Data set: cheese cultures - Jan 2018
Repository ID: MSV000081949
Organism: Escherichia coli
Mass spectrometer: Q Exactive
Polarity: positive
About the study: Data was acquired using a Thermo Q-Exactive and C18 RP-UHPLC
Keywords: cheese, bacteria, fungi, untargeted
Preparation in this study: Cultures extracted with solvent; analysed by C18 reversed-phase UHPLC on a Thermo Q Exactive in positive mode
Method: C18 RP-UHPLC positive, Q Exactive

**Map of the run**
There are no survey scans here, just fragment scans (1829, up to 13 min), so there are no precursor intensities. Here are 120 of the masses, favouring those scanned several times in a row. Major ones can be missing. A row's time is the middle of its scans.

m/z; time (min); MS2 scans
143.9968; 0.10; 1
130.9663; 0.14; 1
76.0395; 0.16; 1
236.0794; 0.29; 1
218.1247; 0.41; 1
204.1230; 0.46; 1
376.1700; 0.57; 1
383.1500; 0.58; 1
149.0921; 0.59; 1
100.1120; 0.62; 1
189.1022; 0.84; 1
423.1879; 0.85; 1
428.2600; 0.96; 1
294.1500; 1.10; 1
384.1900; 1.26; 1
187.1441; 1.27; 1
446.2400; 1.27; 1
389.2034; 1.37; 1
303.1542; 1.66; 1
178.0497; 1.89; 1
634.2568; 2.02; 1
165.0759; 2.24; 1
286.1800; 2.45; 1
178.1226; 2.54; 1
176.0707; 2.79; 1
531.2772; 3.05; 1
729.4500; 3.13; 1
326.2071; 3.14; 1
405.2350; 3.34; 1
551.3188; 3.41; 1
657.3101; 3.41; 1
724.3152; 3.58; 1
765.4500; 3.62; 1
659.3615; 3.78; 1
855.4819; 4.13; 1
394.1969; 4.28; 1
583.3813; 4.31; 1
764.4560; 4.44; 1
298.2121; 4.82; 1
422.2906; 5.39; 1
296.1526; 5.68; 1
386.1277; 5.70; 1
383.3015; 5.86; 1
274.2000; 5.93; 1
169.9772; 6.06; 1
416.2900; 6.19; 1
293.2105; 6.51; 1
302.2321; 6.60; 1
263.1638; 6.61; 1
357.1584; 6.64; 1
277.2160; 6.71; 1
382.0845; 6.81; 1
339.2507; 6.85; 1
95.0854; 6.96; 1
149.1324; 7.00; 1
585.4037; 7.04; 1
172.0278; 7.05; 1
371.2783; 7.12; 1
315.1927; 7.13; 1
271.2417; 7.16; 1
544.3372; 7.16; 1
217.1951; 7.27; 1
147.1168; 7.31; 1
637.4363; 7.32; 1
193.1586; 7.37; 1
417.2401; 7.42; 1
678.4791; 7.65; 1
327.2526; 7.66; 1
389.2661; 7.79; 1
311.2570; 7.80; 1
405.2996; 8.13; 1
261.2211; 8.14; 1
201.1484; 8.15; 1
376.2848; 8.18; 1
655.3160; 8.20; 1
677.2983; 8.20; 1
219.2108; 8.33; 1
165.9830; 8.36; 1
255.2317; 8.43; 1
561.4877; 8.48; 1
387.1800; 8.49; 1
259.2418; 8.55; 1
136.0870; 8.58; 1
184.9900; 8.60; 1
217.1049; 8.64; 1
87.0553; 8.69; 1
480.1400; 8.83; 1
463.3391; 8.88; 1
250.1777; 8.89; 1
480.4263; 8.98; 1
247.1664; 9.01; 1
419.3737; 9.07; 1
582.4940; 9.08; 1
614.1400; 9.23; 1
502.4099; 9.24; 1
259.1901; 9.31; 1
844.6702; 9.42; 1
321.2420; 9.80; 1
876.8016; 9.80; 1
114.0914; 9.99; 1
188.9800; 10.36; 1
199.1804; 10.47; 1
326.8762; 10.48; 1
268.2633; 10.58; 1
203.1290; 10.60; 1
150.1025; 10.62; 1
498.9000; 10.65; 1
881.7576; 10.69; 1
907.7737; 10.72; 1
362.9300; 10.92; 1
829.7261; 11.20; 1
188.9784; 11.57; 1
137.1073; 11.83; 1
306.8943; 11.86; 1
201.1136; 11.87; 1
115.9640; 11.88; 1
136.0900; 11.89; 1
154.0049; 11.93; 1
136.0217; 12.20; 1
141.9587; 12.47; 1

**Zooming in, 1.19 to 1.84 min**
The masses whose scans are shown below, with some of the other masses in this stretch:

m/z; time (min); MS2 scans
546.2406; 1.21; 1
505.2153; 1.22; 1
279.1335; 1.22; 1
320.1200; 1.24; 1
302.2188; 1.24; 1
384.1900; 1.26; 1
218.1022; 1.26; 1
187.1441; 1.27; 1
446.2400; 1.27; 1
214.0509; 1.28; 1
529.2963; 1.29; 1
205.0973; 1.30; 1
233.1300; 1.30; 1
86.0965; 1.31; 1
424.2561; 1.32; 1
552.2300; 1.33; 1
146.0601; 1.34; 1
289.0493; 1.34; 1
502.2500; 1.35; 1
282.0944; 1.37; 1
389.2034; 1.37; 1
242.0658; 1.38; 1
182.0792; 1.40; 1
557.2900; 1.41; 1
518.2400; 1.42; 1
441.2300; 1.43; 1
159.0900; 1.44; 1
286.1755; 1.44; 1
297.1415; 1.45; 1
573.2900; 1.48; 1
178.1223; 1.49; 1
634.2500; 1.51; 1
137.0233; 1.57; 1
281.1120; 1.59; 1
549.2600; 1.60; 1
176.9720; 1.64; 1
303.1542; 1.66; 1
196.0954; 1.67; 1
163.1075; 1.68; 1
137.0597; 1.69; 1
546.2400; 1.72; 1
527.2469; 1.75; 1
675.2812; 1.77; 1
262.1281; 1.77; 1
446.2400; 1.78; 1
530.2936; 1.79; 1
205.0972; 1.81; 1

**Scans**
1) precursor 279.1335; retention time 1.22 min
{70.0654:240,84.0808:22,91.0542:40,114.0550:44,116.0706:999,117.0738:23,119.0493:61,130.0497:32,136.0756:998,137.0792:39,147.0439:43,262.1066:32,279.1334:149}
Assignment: tyrosyl-proline, C14H18N2O4, [M+H]+, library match (level 2). SMILES c1(O)ccc(CC(N)C(=O)N2CCCC2C(=O)O)cc1.
Assigned peaks: 70.0654 = C4H8N+ pyrrolinium (proline/pyrrolidine immonium); 84.0808 = C5H10N+; 91.0542 = C7H7+ benzyl/tropylium; 114.0550 = C5H8NO2+ from *N1CCCC1C(=O)O; 116.0706 = C5H10NO2+ from *N1CCCC1C(=O)O; 119.0493 = C8H7O+; 136.0756 = C8H10NO+ tyrosine immonium; 147.0439 = C9H7O2+; 262.1066 = C14H16NO4+ (NH3 lost); 279.1334 = precursor

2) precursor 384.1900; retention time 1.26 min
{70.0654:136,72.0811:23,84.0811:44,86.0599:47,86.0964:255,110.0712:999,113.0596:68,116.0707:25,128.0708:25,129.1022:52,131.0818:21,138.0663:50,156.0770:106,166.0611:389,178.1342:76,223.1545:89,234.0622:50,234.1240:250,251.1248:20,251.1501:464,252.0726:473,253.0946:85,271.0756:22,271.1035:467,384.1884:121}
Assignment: Small ions: 129.1022 C6H13N2O+, 113.0596 C6H9O2+, 110.0712 C5H8N3+, 86.0964 C5H12N+, 70.0654 C4H8N+. Formula: undetermined. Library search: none.

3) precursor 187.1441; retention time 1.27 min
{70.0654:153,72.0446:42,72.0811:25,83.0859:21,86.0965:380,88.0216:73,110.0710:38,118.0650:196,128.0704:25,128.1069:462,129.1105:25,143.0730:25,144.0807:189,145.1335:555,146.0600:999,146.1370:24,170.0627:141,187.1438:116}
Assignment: Likely formula C9H18N2O2 ([M+H]+, ion C9H19N2O2+). (p = 0.92). Likely class: Carboxylic acids and derivatives.
Assigned peaks: 70.0654 = C4H8N+; 72.0446 = C3H6NO+; 86.0965 = C5H12N+; 128.1069 = C7H14NO+ (C2H5NO lost); 145.1335 = C7H17N2O+ (C2H2O lost); 187.1438 = precursor
Candidates for C9H18N2O2 [M+H]+, with the chance of each: N-(5-acetamidopentyl)acetamide, CC(=O)NCCCCCNC(C)=O 0.14; N-(4-acetamidobutyl)propanamide, CCC(=O)NCCCCNC(C)=O (in silico) 0.05; not listed 0.81

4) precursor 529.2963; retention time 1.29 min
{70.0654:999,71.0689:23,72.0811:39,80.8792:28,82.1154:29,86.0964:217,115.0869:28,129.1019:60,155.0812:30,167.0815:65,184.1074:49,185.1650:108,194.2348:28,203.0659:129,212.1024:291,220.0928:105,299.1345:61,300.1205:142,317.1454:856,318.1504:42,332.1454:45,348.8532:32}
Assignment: [M+H]+ of C23H40N6O8; a weak lead is CCC(C)C(N)C(=O)NC(C(=O)N1CCCC1C(=O)NC(CC(N)=O)C(=O)NC(CO)C(=O)O)C(C)C or something close to it. (p = 0.51).
Assigned peaks: 70.0654 = C4H8N+; 86.0964 = C5H12N+; 129.1019 = C6H13N2O+; 167.0815 = C8H11N2O2+; 184.1074 = C8H14N3O2+; 185.1650 = C10H21N2O+; 203.0659 = C7H11N2O5+; 212.1024 = C9H14N3O3+; 220.0928 = C7H14N3O5+; 299.1345 = C12H19N4O5+; 300.1205 = C14H20O7+•; 317.1454 = C12H21N4O6+; 332.1454 = C13H22N3O7+

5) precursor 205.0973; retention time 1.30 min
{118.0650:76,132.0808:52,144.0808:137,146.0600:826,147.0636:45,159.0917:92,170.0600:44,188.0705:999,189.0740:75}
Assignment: [M+H]+ of Tryptophan (C11H12N2O2); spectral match. NC(Cc1c[nH]c2ccccc12)C(=O)O The spectrum does not separate it from O=C(O)CNCc1c[nH]c2ccccc12.
Assigned peaks: 118.0650 = C8H8N+ (C3H5NO2 lost); 132.0808 = C9H10N+ (C2H3NO2 lost); 144.0808 = C10H10N+ (CH3NO2 lost); 146.0600 = C9H8NO+ (C2H5NO lost); 159.0917 = C10H11N2+ (CH2O2 lost); 170.0600 = C11H8NO+ (H2O + NH3 lost); 188.0705 = C11H10NO2+ (NH3 lost)

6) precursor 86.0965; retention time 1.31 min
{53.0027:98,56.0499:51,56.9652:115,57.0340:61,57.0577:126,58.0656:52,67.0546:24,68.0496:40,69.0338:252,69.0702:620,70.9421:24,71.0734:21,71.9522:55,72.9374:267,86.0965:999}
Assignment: Composition C5H12N+; not identified further. Possibly formed in the source. (p = 1.00).
Assigned peaks: 56.0499 = C3H6N+ (C2H6 lost); 58.0656 = C3H8N+ (C2H4 lost); 69.0702 = C5H9+ (NH3 lost); 86.0965 = precursor

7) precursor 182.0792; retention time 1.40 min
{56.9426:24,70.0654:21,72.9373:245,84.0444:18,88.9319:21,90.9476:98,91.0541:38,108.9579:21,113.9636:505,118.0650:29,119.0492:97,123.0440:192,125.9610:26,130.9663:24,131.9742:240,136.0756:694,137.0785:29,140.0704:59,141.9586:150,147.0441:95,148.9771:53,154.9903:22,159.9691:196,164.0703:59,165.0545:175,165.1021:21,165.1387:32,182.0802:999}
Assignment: Small ions: 140.0704 C7H10NO2+, 136.0756 C8H10NO+, 123.0440 C7H7O2+, 91.0541 C7H7+. Formula: undetermined. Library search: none.

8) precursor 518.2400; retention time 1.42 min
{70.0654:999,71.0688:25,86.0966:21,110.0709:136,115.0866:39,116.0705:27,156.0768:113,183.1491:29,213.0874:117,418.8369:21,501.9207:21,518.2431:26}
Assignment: Small ions: 156.0768 C6H10N3O2+, 110.0709 C5H8N3+, 70.0654 C4H8N+. Formula: undetermined. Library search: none.

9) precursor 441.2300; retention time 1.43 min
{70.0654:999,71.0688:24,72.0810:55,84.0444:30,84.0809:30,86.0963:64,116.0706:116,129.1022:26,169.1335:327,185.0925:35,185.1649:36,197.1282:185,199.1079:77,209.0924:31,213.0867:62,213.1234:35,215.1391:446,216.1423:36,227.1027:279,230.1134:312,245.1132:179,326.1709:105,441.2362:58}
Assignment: Small ions: 169.1335 C9H17N2O+, 116.0706 C5H10NO2+, 86.0963 C5H12N+, 72.0810 C4H10N+, 70.0654 C4H8N+. Formula: undetermined. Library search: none.

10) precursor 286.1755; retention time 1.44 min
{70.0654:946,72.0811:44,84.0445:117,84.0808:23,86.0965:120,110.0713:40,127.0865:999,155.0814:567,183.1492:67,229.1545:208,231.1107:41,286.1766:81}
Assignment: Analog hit: diprotin A | CCC(C)C(N)C(=O)N1CCCC1C(=O)NC(C(=O)O)C(C)CC | [M+H]+ | delta -56.0626 | -C4H8. 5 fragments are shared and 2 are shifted. Ion C13H24N3O4+, neutral C13H23N3O4. The scaffold is a hypothesis.
Assigned peaks: 70.0654 = C4H8N+; 72.0811 = C4H10N+; 84.0445 = C4H6NO+; 84.0808 = C5H10N+; 86.0965 = C5H12N+; 127.0865 = C6H11N2O+; 155.0814 = C7H11N2O2+; 183.1492 = C10H19N2O+; 229.1545 = C11H21N2O3+ (C2H3NO lost); 286.1766 = precursor

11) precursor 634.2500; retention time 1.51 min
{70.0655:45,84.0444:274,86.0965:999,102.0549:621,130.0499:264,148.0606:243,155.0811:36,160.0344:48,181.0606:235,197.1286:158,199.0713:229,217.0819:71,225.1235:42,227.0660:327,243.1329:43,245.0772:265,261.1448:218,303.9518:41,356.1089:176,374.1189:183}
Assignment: Small ions: 148.0606 C5H10NO4+, 130.0499 C5H8NO3+, 102.0549 C4H8NO2+, 86.0965 C5H12N+, 84.0444 C4H6NO+. Formula: undetermined. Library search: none.

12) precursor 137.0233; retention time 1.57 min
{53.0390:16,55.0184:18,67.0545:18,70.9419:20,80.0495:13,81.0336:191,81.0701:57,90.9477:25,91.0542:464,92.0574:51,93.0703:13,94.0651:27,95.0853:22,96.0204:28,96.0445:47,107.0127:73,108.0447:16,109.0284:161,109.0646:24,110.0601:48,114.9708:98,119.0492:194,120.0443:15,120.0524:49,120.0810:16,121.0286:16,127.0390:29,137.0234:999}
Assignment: Composition C7H5O3+; not identified further.

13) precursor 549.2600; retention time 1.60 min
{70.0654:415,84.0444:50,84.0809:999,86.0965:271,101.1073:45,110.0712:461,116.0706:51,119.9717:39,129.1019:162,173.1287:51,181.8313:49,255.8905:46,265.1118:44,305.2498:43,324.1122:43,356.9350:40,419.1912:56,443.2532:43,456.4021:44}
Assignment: Small ions: 173.1287 C8H17N2O2+, 116.0706 C5H10NO2+, 110.0712 C5H8N3+, 86.0965 C5H12N+, 84.0809 C5H10N+, 70.0654 C4H8N+. Formula: undetermined. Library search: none.

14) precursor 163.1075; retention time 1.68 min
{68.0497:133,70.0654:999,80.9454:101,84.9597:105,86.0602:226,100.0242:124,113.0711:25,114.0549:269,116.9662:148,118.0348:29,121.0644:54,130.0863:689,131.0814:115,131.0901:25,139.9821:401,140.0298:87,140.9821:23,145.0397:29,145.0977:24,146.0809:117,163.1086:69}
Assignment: Likely formula C6H14N2O3 ([M+H]+, ion C6H15N2O3+). (p = 0.97).
Assigned peaks: 68.0497 = C4H6N+; 70.0654 = C4H8N+ (C2H7NO3 lost); 86.0602 = C4H8NO+ (C2H7NO2 lost); 114.0549 = C5H8NO2+; 131.0814 = C5H11N2O2+ (CH4O lost); 146.0809 = C6H12NO3+ (NH3 lost); 163.1086 = precursor

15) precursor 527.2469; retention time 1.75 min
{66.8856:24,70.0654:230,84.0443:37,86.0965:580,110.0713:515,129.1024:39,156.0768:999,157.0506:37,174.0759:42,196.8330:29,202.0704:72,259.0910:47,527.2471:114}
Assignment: Small ions: 156.0768 C6H10N3O2+, 110.0713 C5H8N3+, 86.0965 C5H12N+, 70.0654 C4H8N+. Formula candidates: C25H36N4NaO7+, score 0.09. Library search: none.

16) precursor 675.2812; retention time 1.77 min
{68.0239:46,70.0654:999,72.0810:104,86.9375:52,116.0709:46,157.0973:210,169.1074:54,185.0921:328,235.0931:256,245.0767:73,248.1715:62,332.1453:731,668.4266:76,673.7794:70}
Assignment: Likely formula C27H42N6O14 ([M+H]+, ion C27H43N6O14+). (p = 0.89).
Assigned peaks: 70.0654 = C4H8N+; 72.0810 = C4H10N+; 116.0709 = C5H10NO2+; 157.0973 = C7H13N2O2+; 185.0921 = C8H13N2O3+; 245.0767 = C9H13N2O6+; 248.1715 = C9H22N5O3+; 332.1453 = C13H22N3O7+
Candidates for C27H42N6O14 [M+H]+, with the chance of each: CC(C)C(NC(=O)C(CC(=O)O)NC(=O)C(N)CCC(=O)O)C(=O)N1CCCC1C(=O)NC(CO)C(=O)NC(CCC(=O)O)C(=O)O (in silico) 0.10; not listed 0.90

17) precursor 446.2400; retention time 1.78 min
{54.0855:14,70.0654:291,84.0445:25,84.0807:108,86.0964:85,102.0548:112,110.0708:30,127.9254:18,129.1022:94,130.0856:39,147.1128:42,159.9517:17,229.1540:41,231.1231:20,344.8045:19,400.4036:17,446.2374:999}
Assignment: Small ions: 147.1128 C6H15N2O2+, 129.1022 C6H13N2O+, 110.0708 C5H8N3+, 102.0548 C4H8NO2+, 86.0964 C5H12N+, 84.0807 C5H10N+, 84.0445 C4H6NO+, 70.0654 C4H8N+. Formula candidates: C22H32N5O5+, score 0.25. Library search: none.

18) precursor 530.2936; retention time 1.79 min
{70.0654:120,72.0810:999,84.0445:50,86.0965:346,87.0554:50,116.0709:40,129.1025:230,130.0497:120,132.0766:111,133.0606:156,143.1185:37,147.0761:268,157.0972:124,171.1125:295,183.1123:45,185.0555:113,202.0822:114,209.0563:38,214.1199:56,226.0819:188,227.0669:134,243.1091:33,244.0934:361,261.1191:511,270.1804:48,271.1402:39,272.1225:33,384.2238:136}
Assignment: [M+H]+ of C22H39N7O8; a weak lead is CCC(C)C(N)C(=O)NCC(=O)NC(C(=O)NC(CC(N)=O)C(=O)NC(CCC(N)=O)C(=O)O)C(C)C or something close to it. (p = 0.51).
Assigned peaks: 70.0654 = C4H8N+; 72.0810 = C4H10N+; 84.0445 = C4H6NO+; 86.0965 = C5H12N+; 87.0554 = C3H7N2O+; 116.0709 = C5H10NO2+; 129.1025 = C6H13N2O+; 130.0497 = C5H8NO3+; 132.0766 = C4H10N3O2+; 133.0606 = C4H9N2O3+; 147.0761 = C5H11N2O3+; 157.0972 = C7H13N2O2+; 171.1125 = C8H15N2O2+; 183.1123 = C9H15N2O2+; 185.0555 = C7H9N2O4+; 202.0822 = C7H12N3O4+; 226.0819 = C9H12N3O4+; 261.1191 = C9H17N4O5+; 270.1804 = C13H24N3O3+; 384.2238 = C17H30N5O5+
Candidates for C22H39N7O8 [M+H]+, with the chance of each: CCC(C)C(N)C(=O)NCC(=O)NC(C(=O)NC(CC(N)=O)C(=O)NC(CCC(N)=O)C(=O)O)C(C)C 0.31; not listed 0.69

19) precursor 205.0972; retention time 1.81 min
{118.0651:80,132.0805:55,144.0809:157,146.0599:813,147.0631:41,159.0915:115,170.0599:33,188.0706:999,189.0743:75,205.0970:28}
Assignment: C11H12N2O2, seen as [M+H]+. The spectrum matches Tryptophan, NC(Cc1c[nH]c2ccccc12)C(=O)O (MSI level 2). The isomer O=C(O)CNCc1c[nH]c2ccccc12 fits about as well.
Assigned peaks: 118.0651 = C8H8N+ (C3H5NO2 lost); 132.0805 = C9H10N+ (C2H3NO2 lost); 144.0809 = C10H10N+ (CH3NO2 lost); 146.0599 = C9H8NO+ (C2H5NO lost); 159.0915 = C10H11N2+ (CH2O2 lost); 170.0599 = C11H8NO+ (H2O + NH3 lost); 188.0706 = C11H10NO2+ (NH3 lost); 205.0970 = precursor

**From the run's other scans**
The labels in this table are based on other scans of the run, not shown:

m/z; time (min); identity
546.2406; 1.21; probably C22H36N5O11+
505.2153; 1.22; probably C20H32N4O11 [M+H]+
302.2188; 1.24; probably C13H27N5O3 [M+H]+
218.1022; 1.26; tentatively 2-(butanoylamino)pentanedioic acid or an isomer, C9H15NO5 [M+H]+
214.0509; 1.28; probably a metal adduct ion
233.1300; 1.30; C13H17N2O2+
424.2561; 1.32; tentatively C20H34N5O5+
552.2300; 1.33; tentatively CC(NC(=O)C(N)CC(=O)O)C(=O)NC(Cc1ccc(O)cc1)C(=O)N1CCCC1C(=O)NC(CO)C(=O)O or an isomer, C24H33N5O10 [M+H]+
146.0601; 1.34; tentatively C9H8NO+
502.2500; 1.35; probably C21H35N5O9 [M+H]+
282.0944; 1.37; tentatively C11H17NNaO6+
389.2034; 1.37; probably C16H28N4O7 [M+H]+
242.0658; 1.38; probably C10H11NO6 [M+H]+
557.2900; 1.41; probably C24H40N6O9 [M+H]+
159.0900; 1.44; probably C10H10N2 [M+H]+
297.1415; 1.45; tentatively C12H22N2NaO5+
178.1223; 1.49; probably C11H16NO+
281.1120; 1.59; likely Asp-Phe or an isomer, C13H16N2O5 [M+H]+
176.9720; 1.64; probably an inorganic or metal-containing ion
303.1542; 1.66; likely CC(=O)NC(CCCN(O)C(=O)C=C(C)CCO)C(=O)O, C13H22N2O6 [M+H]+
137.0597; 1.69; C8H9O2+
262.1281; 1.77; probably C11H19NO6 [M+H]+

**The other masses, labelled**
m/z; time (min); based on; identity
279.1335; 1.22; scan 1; putatively tyrosyl-proline, C14H18N2O4 [M+H]+
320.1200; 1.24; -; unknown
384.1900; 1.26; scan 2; unknown
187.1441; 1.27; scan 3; probably C9H18N2O2 [M+H]+
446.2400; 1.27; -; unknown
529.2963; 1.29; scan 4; tentatively CCC(C)C(N)C(=O)NC(C(=O)N1CCCC1C(=O)NC(CC(N)=O)C(=O)NC(CO)C(=O)O)C(C)C or an isomer, C23H40N6O8 [M+H]+
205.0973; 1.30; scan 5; putatively Tryptophan or an isomer, C11H12N2O2 [M+H]+
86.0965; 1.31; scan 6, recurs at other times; C5H12N+ (perhaps background, or a peak's tail)
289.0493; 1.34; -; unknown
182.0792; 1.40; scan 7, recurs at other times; unknown (perhaps background, or a peak's tail)
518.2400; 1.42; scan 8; unknown
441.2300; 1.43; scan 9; unknown
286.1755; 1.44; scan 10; probably C13H23N3O4 [M+H]+
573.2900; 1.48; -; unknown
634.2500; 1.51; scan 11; unknown
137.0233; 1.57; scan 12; probably C7H5O3+
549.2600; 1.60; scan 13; unknown
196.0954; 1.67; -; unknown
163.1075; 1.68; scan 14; probably C6H14N2O3 [M+H]+
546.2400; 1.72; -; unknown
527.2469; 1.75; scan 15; unknown
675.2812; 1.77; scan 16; probably C27H42N6O14 [M+H]+
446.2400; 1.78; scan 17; unknown
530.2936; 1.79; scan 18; tentatively CCC(C)C(N)C(=O)NCC(=O)NC(C(=O)NC(CC(N)=O)C(=O)NC(CCC(N)=O)C(=O)O)C(C)C or an isomer, C22H39N7O8 [M+H]+
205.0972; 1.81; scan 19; putatively Tryptophan or an isomer, C11H12N2O2 [M+H]+